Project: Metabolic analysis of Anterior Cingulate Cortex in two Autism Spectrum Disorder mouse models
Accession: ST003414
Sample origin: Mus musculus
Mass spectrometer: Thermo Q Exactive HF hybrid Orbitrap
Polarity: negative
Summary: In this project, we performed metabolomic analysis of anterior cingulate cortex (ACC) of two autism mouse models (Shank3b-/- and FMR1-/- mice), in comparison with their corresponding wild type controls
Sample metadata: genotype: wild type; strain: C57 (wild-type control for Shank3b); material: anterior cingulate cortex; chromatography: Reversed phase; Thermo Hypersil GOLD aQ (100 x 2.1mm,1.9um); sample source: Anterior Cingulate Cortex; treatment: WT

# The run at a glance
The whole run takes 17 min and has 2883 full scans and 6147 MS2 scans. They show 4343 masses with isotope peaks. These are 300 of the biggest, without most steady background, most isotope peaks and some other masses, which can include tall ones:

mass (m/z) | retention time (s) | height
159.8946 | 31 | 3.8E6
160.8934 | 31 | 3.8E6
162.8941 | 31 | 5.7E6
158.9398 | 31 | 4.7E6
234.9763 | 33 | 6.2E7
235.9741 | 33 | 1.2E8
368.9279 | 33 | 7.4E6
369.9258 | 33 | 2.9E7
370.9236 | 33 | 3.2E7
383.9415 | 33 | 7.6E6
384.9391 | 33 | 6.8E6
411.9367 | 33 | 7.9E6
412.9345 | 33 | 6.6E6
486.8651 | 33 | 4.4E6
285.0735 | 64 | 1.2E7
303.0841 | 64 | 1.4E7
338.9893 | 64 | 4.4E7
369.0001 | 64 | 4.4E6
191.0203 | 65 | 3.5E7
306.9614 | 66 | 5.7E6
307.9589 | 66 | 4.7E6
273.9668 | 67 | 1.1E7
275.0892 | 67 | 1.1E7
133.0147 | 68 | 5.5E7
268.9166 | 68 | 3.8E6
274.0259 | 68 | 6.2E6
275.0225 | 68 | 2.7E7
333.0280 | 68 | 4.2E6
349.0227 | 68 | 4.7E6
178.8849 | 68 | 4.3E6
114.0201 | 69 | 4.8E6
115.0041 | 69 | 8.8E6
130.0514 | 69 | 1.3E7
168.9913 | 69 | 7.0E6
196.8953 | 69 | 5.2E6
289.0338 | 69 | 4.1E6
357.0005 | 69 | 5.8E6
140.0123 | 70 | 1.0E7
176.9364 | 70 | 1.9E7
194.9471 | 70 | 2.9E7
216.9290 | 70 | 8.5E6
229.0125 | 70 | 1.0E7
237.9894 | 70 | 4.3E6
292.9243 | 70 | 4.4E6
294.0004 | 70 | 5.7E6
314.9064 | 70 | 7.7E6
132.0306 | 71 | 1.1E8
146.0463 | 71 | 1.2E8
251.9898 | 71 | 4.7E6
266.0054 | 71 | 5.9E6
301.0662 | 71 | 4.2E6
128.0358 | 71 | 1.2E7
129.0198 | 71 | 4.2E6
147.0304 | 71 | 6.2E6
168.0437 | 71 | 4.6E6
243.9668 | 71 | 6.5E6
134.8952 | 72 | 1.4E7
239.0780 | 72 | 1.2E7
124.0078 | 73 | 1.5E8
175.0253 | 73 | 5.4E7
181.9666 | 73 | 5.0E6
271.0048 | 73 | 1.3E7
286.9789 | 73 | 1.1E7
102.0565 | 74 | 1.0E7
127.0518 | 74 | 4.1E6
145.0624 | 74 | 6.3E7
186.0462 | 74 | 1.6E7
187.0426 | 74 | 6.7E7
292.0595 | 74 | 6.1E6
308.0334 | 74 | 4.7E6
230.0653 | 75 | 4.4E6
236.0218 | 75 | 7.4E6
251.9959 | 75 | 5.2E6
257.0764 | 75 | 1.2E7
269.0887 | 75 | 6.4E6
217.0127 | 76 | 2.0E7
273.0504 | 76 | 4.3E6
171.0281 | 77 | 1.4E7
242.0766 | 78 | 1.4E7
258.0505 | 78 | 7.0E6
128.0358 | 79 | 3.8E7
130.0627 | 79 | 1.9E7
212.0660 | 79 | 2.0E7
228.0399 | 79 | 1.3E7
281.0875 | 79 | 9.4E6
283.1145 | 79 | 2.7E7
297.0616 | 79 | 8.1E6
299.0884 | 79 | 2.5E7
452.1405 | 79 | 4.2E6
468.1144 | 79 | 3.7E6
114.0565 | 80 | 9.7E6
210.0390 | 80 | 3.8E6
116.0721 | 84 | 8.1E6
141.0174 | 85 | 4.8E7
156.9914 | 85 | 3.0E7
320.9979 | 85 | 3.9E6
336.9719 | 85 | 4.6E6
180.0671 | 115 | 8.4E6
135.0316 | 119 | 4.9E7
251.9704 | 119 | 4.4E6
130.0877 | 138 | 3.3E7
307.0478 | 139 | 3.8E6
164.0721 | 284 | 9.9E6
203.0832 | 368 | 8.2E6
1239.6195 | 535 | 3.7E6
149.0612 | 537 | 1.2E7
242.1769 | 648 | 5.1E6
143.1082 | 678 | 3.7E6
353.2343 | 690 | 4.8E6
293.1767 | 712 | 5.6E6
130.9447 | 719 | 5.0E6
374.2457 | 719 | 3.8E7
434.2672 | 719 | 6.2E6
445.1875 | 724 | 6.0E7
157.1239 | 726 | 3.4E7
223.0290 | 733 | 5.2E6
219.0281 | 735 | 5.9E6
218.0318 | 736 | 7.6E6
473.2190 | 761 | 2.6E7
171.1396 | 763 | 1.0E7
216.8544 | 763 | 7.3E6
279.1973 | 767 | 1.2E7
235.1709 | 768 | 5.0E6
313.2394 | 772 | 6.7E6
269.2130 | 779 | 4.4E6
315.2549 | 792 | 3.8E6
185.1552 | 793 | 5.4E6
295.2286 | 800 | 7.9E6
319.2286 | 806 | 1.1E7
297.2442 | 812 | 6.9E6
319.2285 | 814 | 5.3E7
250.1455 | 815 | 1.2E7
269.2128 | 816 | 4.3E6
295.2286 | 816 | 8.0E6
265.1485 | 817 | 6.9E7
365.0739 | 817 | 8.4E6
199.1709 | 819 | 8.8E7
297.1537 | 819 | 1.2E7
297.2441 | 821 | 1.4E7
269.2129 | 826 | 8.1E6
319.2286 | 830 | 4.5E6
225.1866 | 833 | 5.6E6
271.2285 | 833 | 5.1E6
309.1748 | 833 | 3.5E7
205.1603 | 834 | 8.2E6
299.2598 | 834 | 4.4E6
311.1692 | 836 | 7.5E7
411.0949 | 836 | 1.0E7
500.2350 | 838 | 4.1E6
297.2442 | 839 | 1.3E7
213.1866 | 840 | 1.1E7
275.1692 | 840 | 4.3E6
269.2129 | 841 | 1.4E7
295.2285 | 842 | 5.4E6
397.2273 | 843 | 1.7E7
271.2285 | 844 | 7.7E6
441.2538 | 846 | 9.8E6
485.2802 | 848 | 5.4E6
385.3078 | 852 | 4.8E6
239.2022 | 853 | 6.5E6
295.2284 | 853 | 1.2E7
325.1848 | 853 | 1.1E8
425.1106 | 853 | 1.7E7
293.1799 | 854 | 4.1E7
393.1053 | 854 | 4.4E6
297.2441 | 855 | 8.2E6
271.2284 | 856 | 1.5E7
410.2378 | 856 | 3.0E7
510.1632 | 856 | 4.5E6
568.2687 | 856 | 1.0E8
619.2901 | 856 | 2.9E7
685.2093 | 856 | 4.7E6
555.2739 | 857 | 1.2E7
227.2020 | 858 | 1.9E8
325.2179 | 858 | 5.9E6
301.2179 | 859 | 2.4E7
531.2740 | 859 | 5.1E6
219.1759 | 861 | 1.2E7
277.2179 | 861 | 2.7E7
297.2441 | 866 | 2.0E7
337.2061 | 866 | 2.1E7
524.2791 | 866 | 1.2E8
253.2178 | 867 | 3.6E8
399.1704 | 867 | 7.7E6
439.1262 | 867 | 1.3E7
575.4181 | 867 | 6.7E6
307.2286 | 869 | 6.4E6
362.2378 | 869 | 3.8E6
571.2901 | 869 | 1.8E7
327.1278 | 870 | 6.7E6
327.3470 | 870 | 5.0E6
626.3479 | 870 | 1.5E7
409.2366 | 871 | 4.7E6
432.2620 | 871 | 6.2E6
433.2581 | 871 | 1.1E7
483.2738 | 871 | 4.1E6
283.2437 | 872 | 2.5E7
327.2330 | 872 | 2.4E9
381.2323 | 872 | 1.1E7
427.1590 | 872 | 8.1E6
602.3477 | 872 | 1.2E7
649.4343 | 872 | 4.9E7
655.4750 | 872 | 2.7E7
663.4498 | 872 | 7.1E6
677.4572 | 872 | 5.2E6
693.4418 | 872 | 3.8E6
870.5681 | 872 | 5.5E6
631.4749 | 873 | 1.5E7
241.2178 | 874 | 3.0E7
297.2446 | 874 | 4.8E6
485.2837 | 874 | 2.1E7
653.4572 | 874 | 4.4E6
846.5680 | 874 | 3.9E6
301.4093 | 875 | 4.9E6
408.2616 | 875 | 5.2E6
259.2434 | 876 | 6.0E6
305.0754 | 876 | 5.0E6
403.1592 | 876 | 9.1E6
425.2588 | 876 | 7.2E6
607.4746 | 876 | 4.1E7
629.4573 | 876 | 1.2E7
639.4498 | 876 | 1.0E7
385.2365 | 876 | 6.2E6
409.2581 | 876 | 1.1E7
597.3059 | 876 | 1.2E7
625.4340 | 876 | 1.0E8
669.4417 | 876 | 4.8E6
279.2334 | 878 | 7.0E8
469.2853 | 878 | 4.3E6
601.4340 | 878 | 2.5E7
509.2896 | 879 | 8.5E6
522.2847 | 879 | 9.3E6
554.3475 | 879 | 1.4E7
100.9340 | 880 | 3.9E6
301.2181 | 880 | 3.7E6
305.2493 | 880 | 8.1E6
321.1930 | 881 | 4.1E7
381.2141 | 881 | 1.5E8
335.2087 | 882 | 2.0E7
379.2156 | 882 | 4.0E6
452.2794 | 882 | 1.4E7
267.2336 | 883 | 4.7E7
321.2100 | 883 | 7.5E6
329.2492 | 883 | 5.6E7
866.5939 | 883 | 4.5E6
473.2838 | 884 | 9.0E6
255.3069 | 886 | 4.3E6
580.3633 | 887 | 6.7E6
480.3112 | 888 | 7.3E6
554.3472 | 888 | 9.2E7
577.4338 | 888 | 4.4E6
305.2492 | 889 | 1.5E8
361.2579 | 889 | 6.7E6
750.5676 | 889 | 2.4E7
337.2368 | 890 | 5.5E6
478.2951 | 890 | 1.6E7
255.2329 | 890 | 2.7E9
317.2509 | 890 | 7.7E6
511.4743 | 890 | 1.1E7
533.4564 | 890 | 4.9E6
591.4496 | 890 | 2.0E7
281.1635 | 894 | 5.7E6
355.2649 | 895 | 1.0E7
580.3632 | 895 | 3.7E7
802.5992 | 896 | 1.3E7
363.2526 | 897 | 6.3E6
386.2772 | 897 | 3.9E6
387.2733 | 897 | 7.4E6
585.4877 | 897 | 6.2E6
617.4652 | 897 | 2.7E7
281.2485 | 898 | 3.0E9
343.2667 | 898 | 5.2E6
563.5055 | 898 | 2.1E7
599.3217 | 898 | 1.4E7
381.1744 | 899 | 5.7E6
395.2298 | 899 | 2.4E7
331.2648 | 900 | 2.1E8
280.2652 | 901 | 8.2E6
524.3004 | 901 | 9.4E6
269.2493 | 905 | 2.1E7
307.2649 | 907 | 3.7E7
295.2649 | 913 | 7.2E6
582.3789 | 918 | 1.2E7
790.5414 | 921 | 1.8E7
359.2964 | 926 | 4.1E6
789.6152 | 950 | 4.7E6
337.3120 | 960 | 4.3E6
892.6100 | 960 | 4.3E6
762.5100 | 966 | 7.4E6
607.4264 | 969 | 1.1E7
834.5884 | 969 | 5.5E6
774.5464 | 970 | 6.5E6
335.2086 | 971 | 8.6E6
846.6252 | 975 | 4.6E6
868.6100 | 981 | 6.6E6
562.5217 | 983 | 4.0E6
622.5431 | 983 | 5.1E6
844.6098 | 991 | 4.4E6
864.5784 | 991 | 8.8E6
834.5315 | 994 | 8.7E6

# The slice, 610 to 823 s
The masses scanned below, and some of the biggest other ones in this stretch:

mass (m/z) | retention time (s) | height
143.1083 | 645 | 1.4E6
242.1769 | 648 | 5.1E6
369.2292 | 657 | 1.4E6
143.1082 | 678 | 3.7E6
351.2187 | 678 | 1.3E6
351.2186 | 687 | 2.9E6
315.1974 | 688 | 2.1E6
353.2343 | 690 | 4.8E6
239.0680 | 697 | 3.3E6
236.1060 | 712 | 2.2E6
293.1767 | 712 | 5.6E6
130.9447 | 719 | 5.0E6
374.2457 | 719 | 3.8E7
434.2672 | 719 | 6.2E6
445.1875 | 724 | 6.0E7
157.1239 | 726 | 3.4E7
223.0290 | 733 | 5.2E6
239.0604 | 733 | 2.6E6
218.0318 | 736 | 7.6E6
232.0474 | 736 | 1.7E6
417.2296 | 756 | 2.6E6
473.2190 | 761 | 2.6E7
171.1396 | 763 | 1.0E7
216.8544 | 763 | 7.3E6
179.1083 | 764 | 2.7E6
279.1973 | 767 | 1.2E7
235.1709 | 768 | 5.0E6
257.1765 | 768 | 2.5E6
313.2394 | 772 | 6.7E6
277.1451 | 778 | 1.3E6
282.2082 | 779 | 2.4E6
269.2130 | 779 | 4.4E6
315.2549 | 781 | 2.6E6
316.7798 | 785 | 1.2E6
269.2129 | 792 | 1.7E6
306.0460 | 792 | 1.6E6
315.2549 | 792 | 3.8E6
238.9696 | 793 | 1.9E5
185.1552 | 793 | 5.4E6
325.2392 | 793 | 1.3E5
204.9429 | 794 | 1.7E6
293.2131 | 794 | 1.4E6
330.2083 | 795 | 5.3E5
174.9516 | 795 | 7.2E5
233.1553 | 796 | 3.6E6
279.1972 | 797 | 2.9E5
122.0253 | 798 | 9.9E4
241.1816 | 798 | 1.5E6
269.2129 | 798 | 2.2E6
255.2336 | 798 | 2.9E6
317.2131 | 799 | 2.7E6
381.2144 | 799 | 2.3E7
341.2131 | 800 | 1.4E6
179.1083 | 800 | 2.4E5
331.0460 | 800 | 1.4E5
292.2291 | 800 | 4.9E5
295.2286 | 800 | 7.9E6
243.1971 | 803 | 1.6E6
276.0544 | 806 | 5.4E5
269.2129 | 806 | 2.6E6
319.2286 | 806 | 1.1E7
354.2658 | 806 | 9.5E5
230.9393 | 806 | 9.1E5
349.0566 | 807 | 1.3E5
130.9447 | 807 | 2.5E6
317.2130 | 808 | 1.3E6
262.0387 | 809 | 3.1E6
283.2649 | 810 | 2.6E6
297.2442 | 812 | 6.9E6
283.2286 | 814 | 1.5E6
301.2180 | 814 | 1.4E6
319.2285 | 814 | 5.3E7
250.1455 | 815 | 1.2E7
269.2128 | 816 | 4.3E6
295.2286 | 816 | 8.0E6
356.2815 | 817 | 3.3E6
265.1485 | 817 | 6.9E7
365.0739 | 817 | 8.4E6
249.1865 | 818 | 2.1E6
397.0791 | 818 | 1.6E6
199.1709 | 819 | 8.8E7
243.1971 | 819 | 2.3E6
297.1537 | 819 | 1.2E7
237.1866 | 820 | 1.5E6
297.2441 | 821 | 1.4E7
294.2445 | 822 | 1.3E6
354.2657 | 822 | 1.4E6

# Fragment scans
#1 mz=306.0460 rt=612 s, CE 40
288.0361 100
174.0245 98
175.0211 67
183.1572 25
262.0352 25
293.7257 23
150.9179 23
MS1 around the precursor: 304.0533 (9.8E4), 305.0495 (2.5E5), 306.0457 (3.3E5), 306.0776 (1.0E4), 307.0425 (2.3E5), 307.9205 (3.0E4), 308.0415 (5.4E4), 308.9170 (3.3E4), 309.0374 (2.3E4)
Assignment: Losses from the precursor: H2O to 288.0361. Candidate ion formulas, none certain: C14H10ClFN3O2- 0.32.

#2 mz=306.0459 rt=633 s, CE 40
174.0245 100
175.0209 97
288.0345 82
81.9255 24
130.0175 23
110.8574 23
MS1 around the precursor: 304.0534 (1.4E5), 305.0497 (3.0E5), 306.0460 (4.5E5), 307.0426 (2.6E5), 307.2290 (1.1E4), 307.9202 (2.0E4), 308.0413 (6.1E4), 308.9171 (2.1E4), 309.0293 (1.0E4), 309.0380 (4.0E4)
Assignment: Losses from the precursor: H2O to 288.0345. Candidate ion formulas, none certain: C14H10ClFN3O2- 0.43.

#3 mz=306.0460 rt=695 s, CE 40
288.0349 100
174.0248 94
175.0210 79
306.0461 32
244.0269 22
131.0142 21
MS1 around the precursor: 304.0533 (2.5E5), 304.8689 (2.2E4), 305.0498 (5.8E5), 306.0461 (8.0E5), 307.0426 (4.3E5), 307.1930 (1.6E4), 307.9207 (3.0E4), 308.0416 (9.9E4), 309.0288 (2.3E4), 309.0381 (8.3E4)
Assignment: Losses from the precursor: H2O to 288.0349. Candidate ion formulas, none certain: C14H10ClFN3O2- 0.41.

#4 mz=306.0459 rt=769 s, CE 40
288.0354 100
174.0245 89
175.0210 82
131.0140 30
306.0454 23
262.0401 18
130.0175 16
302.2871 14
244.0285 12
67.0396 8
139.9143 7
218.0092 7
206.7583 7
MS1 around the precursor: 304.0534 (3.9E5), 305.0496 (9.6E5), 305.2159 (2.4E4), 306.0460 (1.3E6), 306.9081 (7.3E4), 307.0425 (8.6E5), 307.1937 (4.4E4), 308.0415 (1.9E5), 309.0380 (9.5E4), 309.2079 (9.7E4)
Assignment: Losses from the precursor: H2O to 288.0354. Candidate ion formulas, none certain: C14H10ClFN3O2- 0.18.

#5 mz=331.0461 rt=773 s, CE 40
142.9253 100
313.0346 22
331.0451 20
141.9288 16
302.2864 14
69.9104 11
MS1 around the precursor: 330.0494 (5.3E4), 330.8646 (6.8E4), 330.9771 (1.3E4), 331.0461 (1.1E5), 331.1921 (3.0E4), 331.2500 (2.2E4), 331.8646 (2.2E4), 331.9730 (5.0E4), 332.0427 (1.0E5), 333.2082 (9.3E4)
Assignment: Reads as inorganic or metal-containing ion. This scan alone may not settle the call. The spectrum may be mixed.

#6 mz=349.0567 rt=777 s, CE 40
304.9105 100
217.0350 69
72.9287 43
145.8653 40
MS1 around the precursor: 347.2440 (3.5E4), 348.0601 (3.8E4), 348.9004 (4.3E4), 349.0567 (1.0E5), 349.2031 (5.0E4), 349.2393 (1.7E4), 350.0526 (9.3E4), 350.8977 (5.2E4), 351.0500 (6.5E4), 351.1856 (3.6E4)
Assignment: Reads as inorganic or metal-containing ion. The spectrum may be mixed.

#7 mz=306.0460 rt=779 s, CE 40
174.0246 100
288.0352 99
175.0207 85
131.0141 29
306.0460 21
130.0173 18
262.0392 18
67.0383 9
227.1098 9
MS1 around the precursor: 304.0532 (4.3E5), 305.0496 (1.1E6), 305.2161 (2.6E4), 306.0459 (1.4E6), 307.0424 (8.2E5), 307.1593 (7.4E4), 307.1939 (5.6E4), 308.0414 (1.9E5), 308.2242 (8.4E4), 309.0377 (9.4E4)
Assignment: Losses from the precursor: H2O to 288.0352. Candidate ion formulas, none certain: C14H10ClFN3O2- 0.69. If right, neutral C14H11ClFN3O2, [M-H]-. If C14H10ClFN3O2-: assigned ions: 288.0352 C14H8ClFN3O-, 262.0392 C12H9ClN3O2-, 174.0246 C6H6ClFN3-, 130.0173 C4H5ClN3-.

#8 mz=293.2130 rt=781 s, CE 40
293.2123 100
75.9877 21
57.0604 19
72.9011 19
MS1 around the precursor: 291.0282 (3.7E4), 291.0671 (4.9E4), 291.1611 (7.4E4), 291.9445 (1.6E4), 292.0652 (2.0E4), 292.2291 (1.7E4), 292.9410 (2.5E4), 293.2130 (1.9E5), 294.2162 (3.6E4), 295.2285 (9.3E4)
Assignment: Ion formula C18H29O3-; adduct and structure open. This scan alone may not settle the call.

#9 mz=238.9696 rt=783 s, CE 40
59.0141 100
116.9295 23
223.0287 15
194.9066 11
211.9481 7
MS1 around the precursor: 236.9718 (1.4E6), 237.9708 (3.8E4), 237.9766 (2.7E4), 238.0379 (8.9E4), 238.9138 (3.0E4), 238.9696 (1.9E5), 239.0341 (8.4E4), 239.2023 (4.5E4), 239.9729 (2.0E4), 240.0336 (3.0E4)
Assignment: Candidate ion formulas, none certain: C6H7O6S2- 0.13.

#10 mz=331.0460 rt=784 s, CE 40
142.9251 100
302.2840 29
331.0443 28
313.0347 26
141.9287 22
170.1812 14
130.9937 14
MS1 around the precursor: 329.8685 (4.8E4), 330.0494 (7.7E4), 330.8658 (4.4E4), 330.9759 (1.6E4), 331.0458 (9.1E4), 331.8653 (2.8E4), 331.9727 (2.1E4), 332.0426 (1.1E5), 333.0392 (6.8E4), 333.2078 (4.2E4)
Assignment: Losses from the precursor: H2O to 313.0347. Candidate ion formulas, none certain: C16H16BrN2O- 0.41.

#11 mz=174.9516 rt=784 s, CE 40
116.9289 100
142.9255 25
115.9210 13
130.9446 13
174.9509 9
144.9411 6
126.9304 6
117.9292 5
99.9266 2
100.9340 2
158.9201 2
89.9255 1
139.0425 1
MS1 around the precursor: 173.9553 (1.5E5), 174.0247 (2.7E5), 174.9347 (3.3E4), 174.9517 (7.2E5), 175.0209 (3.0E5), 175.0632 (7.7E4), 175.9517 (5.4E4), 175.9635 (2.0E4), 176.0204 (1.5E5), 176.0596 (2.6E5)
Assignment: Reads as inorganic or metal-containing ion.

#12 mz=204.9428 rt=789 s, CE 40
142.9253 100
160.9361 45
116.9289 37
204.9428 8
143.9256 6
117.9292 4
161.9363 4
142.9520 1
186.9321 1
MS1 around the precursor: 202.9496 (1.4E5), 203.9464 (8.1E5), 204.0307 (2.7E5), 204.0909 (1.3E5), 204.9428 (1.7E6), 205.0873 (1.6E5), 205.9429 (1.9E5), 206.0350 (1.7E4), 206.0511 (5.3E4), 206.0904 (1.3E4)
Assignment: Reads as inorganic or metal-containing ion.

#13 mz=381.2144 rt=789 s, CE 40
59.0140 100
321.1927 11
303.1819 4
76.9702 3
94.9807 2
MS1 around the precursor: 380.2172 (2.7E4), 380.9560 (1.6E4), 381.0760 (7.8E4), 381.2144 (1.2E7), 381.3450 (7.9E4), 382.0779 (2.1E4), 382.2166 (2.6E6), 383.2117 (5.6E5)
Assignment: Losses from the precursor: C2H4O2 to 321.1927. Candidate ion formulas, none certain: C17H33O9- 0.89. If C17H33O9-: assigned product ions: 321.1927 C15H29O7-, 59.0140 C2H3O2-.

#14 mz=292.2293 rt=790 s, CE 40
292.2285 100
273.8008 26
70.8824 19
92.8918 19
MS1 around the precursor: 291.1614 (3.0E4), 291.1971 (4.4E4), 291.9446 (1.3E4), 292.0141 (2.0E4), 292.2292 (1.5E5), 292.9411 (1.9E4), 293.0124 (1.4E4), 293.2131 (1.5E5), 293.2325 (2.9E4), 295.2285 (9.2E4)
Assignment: Ion formula probably C18H30NO2-. This scan alone may not settle the call.

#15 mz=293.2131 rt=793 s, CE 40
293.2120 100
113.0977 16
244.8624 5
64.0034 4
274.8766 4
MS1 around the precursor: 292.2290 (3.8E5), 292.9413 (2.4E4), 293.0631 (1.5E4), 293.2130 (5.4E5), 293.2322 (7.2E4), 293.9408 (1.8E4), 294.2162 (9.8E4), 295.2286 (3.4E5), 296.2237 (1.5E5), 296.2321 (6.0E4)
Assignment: C18H29O3-; most likely C18H30O3 as [M-H]-. No structure assigned.
Fragment ions: 293.2120 = precursor | 113.0977 = C7H13O-

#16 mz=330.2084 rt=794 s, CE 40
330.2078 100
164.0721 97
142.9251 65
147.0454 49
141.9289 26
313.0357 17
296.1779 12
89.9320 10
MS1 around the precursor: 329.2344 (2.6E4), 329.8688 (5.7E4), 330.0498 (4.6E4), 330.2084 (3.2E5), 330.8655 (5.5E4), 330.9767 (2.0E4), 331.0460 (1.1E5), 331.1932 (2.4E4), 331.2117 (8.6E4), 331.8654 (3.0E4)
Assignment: A weak lead: FA 11:1 amide of phenylalanine, C20H29NO3, [M-H]-.
Fragment ions: 330.2078 = precursor | 164.0721 = C9H10NO2- | 147.0454 = C9H7O2-

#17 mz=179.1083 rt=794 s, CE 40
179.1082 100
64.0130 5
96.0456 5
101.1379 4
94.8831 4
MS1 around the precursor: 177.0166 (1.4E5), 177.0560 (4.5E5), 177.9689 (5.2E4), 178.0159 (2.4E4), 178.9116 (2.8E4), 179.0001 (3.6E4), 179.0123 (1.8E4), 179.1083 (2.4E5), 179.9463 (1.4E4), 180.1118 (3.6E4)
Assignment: Ion formula probably C11H15O2-.

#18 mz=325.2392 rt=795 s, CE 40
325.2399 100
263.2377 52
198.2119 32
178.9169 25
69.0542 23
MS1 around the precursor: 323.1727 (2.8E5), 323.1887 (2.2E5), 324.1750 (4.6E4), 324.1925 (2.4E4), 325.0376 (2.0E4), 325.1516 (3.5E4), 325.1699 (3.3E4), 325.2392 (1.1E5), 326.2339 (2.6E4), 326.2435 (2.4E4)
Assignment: Ion formula probably C19H33O4-.

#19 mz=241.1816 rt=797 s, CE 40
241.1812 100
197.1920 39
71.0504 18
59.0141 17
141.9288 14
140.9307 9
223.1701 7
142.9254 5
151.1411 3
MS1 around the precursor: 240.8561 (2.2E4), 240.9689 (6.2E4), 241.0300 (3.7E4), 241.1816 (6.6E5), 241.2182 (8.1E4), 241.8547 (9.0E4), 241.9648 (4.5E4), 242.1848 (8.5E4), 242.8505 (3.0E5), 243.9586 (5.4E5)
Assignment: C14H25O3-; most likely C14H26O3 as [M-H]-. No structure assigned.
Fragment ions: 241.1812 = precursor | 223.1701 = C14H23O2- loss of H2O | 197.1920 = C13H25O- loss of CO2 | 71.0504 = C4H7O- | 59.0141 = C2H3O2-
Candidates for C14H26O3 [M-H]-, with the chance of each: 4-keto myristic acid, CCCCCCCCCCC(=O)CCC(=O)O: 7% | 12-oxotetradecanoic acid, CCC(=O)CCCCCCCCCCC(=O)O: 3% | something else: 90%

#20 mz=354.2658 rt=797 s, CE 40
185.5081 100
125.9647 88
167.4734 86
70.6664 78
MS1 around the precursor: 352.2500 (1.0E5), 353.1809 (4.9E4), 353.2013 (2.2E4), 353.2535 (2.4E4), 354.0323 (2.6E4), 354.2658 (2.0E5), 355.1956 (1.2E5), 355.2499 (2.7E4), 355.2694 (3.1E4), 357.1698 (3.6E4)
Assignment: Ion formula probably C20H36NO4-. This scan alone may not settle the call. Much of the strong signal is not assigned to this ion.

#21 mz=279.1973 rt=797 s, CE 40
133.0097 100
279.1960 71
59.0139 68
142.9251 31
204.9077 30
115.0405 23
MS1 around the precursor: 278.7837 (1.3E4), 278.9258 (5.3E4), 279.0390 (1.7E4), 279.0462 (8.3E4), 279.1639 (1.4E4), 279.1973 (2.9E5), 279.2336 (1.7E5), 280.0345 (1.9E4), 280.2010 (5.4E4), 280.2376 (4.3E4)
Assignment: Ion formula probably C17H27O3-. This scan alone may not settle the call. The spectrum may be mixed.

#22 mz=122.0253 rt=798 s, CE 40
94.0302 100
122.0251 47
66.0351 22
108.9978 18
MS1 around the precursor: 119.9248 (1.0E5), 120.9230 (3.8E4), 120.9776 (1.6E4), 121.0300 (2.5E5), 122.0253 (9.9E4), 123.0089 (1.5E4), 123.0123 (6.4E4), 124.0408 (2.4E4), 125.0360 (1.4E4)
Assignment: C6H4NO2-; most likely C6H5NO2 as [M-H]-. No structure assigned.
Fragment ions: 122.0251 = precursor | 94.0302 = C5H4NO- loss of CO | 66.0351 = C4H4N- loss of C2O2

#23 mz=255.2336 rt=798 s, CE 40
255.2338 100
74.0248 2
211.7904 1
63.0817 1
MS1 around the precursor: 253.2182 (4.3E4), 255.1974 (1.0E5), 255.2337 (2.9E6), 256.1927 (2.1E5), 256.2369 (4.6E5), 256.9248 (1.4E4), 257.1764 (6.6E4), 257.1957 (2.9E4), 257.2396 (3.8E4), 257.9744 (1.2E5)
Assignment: Ion formula C16H31O2-; adduct and structure open.

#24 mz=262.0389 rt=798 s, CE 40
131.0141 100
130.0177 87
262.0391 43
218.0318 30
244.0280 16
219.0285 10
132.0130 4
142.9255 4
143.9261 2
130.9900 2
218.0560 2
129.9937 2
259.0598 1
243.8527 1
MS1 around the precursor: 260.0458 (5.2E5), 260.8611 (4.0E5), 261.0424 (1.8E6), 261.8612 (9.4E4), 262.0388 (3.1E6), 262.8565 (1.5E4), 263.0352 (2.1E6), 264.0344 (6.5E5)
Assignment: Reads as metal adduct ion.

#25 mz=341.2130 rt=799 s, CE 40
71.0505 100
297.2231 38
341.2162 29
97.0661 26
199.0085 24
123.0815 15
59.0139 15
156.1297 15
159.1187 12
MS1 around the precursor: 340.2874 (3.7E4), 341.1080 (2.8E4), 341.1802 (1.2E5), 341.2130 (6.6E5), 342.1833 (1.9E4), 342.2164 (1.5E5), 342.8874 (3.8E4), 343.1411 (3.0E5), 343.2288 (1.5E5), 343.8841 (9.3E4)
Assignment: C22H29O3-; most likely C22H30O3 as [M-H]-. No structure assigned.
Fragment ions: 341.2162 = precursor | 297.2231 = C21H29O- loss of CO2 | 159.1187 = C12H15- | 123.0815 = C8H11O- | 97.0661 = C6H9O- | 71.0505 = C4H7O- | 59.0139 = C2H3O2-

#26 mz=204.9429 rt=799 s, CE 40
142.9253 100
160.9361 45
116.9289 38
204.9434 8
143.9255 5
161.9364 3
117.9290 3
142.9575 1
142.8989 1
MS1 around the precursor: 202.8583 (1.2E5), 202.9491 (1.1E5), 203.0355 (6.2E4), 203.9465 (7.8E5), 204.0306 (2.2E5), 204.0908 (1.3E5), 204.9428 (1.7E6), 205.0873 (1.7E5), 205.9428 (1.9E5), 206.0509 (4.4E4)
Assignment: Reads as inorganic or metal-containing ion.

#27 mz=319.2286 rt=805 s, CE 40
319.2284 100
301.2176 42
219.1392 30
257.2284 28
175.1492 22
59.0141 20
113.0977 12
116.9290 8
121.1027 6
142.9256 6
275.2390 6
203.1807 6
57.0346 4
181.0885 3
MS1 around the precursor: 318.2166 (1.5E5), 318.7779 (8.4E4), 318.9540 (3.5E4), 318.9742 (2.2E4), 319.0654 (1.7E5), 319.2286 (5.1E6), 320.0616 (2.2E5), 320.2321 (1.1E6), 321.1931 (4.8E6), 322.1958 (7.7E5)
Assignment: Ion formula C20H31O3-; adduct and structure open. Likely class: Fatty Acyls.
Fragment ions: 319.2284 = precursor | 301.2176 = C20H29O2- loss of H2O | 275.2390 = C19H31O- loss of CO2 | 257.2284 = C19H29- loss of CH2O3 | 219.1392 = C14H19O2- | 203.1807 = C15H23- | 181.0885 = C10H13O3- | 175.1492 = C13H19- | 121.1027 = C9H13- | 113.0977 = C7H13O- | 59.0141 = C2H3O2- | 57.0346 = C3H5O-

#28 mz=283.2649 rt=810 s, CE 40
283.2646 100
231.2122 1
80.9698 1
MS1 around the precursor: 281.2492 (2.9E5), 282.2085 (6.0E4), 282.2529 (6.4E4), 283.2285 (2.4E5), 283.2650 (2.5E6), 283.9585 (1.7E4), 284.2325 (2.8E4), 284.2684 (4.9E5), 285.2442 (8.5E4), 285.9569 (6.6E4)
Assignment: Ion formula C18H35O2-; adduct and structure open. This scan alone may not settle the call.
Fragment ions: 283.2646 = precursor | 231.2122 = C17H27-
Candidates for C18H36O2 [M-H]-, with the chance of each: stearic acid, CCCCCCCCCCCCCCCCCC(=O)O: 27% | something else: 73%

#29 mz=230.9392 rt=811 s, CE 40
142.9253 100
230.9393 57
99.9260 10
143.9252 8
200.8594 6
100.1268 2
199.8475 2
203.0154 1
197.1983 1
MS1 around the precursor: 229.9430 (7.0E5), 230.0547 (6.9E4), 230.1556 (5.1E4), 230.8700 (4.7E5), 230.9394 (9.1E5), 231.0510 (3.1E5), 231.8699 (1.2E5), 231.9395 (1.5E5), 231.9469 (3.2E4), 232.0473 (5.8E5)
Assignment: Reads as inorganic or metal-containing ion.

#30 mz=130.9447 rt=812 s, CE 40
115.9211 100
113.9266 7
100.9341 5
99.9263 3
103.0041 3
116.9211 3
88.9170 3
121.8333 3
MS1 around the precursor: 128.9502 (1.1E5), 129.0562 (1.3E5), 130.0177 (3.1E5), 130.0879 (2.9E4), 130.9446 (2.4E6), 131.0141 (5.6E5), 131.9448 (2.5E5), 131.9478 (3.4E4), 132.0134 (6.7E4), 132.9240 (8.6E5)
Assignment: Reads as inorganic or metal-containing ion.

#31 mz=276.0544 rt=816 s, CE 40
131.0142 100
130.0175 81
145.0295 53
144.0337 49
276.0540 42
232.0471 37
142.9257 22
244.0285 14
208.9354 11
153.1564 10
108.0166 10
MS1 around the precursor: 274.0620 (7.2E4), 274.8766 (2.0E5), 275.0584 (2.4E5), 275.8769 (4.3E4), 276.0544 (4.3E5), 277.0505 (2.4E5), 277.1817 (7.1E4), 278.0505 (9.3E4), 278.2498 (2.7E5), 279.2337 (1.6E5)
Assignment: Losses from the precursor: CH4O to 244.0285. Candidate ion formulas, none certain: C13H11ClN3O2- 0.14.

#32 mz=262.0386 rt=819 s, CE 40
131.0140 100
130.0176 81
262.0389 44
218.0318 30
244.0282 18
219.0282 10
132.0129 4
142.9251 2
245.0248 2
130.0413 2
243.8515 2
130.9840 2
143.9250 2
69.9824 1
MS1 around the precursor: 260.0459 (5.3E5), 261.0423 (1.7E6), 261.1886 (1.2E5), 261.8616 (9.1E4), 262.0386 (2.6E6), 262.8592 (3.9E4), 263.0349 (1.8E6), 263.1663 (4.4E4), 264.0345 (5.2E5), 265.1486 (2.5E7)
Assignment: Reads as metal adduct ion.

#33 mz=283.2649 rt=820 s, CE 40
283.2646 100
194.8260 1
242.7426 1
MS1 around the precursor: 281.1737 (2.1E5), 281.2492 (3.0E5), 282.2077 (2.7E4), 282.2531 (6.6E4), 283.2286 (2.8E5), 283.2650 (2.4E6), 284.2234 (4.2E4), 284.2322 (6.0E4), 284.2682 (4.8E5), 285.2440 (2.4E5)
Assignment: Ion formula probably C18H35O2-. This scan alone may not settle the call.

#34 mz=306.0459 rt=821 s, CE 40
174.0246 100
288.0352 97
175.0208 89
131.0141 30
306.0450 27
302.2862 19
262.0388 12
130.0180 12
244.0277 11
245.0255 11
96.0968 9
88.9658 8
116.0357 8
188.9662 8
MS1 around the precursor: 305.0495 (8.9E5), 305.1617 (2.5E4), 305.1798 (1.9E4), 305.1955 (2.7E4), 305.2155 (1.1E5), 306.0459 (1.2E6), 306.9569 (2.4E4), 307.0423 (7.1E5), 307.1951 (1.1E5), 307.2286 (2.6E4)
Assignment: Losses from the precursor: H2O to 288.0352.

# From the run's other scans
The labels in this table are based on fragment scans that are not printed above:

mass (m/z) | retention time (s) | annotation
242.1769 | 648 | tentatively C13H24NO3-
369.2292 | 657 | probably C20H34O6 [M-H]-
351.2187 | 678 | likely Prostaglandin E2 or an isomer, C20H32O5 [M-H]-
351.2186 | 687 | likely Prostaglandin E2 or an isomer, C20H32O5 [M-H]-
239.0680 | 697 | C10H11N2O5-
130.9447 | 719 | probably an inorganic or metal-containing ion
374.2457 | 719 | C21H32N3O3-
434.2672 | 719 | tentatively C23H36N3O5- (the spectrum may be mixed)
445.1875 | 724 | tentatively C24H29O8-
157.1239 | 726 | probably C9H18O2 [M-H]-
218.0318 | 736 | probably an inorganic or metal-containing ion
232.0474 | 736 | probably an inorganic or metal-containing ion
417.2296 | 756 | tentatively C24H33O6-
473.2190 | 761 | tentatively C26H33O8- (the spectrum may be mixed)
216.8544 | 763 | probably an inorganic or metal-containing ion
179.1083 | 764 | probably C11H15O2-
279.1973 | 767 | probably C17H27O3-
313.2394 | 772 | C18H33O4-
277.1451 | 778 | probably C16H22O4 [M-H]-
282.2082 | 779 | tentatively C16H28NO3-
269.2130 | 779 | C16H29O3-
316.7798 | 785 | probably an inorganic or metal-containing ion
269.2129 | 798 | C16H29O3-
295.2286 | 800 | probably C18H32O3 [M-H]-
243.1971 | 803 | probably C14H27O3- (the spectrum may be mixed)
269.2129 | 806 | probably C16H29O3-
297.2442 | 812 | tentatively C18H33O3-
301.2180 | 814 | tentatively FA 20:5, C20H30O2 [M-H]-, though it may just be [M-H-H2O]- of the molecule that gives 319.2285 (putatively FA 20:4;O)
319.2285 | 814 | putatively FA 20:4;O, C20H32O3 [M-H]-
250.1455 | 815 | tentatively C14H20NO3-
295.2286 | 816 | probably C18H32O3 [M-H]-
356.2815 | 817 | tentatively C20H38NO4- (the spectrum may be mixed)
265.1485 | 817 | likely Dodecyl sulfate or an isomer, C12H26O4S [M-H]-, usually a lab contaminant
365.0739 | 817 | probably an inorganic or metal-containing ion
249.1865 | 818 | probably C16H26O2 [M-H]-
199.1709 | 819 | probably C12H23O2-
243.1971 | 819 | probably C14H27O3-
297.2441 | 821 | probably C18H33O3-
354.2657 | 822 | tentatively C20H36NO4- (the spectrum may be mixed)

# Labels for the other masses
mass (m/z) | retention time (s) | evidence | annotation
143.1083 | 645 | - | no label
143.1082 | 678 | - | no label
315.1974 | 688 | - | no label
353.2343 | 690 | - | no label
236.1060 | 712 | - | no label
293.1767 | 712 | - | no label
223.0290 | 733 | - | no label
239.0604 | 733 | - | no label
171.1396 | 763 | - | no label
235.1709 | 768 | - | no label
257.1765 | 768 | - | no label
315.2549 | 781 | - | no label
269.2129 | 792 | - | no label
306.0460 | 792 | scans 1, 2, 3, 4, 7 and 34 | no label
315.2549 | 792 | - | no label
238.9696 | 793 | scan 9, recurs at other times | no label (perhaps background, or a peak's tail)
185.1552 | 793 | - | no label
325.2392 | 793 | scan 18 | tentatively C19H33O4-
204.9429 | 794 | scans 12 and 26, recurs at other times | probably an inorganic or metal-containing ion (perhaps background, or a peak's tail)
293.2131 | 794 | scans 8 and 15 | probably C18H30O3 [M-H]-
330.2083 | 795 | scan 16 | tentatively FA 11:1 amide of phenylalanine, C20H29NO3 [M-H]-
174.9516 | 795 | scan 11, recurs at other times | probably an inorganic or metal-containing ion (perhaps background, or a peak's tail)
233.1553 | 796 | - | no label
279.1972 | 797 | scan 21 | tentatively C17H27O3- (the spectrum may be mixed)
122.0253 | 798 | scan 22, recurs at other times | probably C6H5NO2 [M-H]- (perhaps background, or a peak's tail)
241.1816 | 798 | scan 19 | probably C14H26O3 [M-H]-
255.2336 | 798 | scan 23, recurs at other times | probably C16H31O2- (perhaps background, or a peak's tail)
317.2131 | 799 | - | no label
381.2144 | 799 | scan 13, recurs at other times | no label (perhaps background, or a peak's tail)
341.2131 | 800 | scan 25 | probably C22H30O3 [M-H]-
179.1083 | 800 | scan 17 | tentatively C11H15O2-
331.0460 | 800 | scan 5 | probably an inorganic or metal-containing ion
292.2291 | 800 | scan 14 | tentatively C18H30NO2-
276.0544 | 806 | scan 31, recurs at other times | no label (perhaps background, or a peak's tail)
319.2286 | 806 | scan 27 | C20H31O3-
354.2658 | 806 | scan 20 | tentatively C20H36NO4- (the spectrum may be mixed)
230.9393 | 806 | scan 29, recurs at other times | probably an inorganic or metal-containing ion (perhaps background, or a peak's tail)
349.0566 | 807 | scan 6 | probably an inorganic or metal-containing ion
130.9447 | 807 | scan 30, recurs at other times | probably an inorganic or metal-containing ion (perhaps background, or a peak's tail)
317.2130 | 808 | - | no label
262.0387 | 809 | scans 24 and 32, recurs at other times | probably a metal adduct ion (perhaps background, or a peak's tail)
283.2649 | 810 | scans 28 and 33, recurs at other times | probably C18H35O2- (perhaps background, or a peak's tail)
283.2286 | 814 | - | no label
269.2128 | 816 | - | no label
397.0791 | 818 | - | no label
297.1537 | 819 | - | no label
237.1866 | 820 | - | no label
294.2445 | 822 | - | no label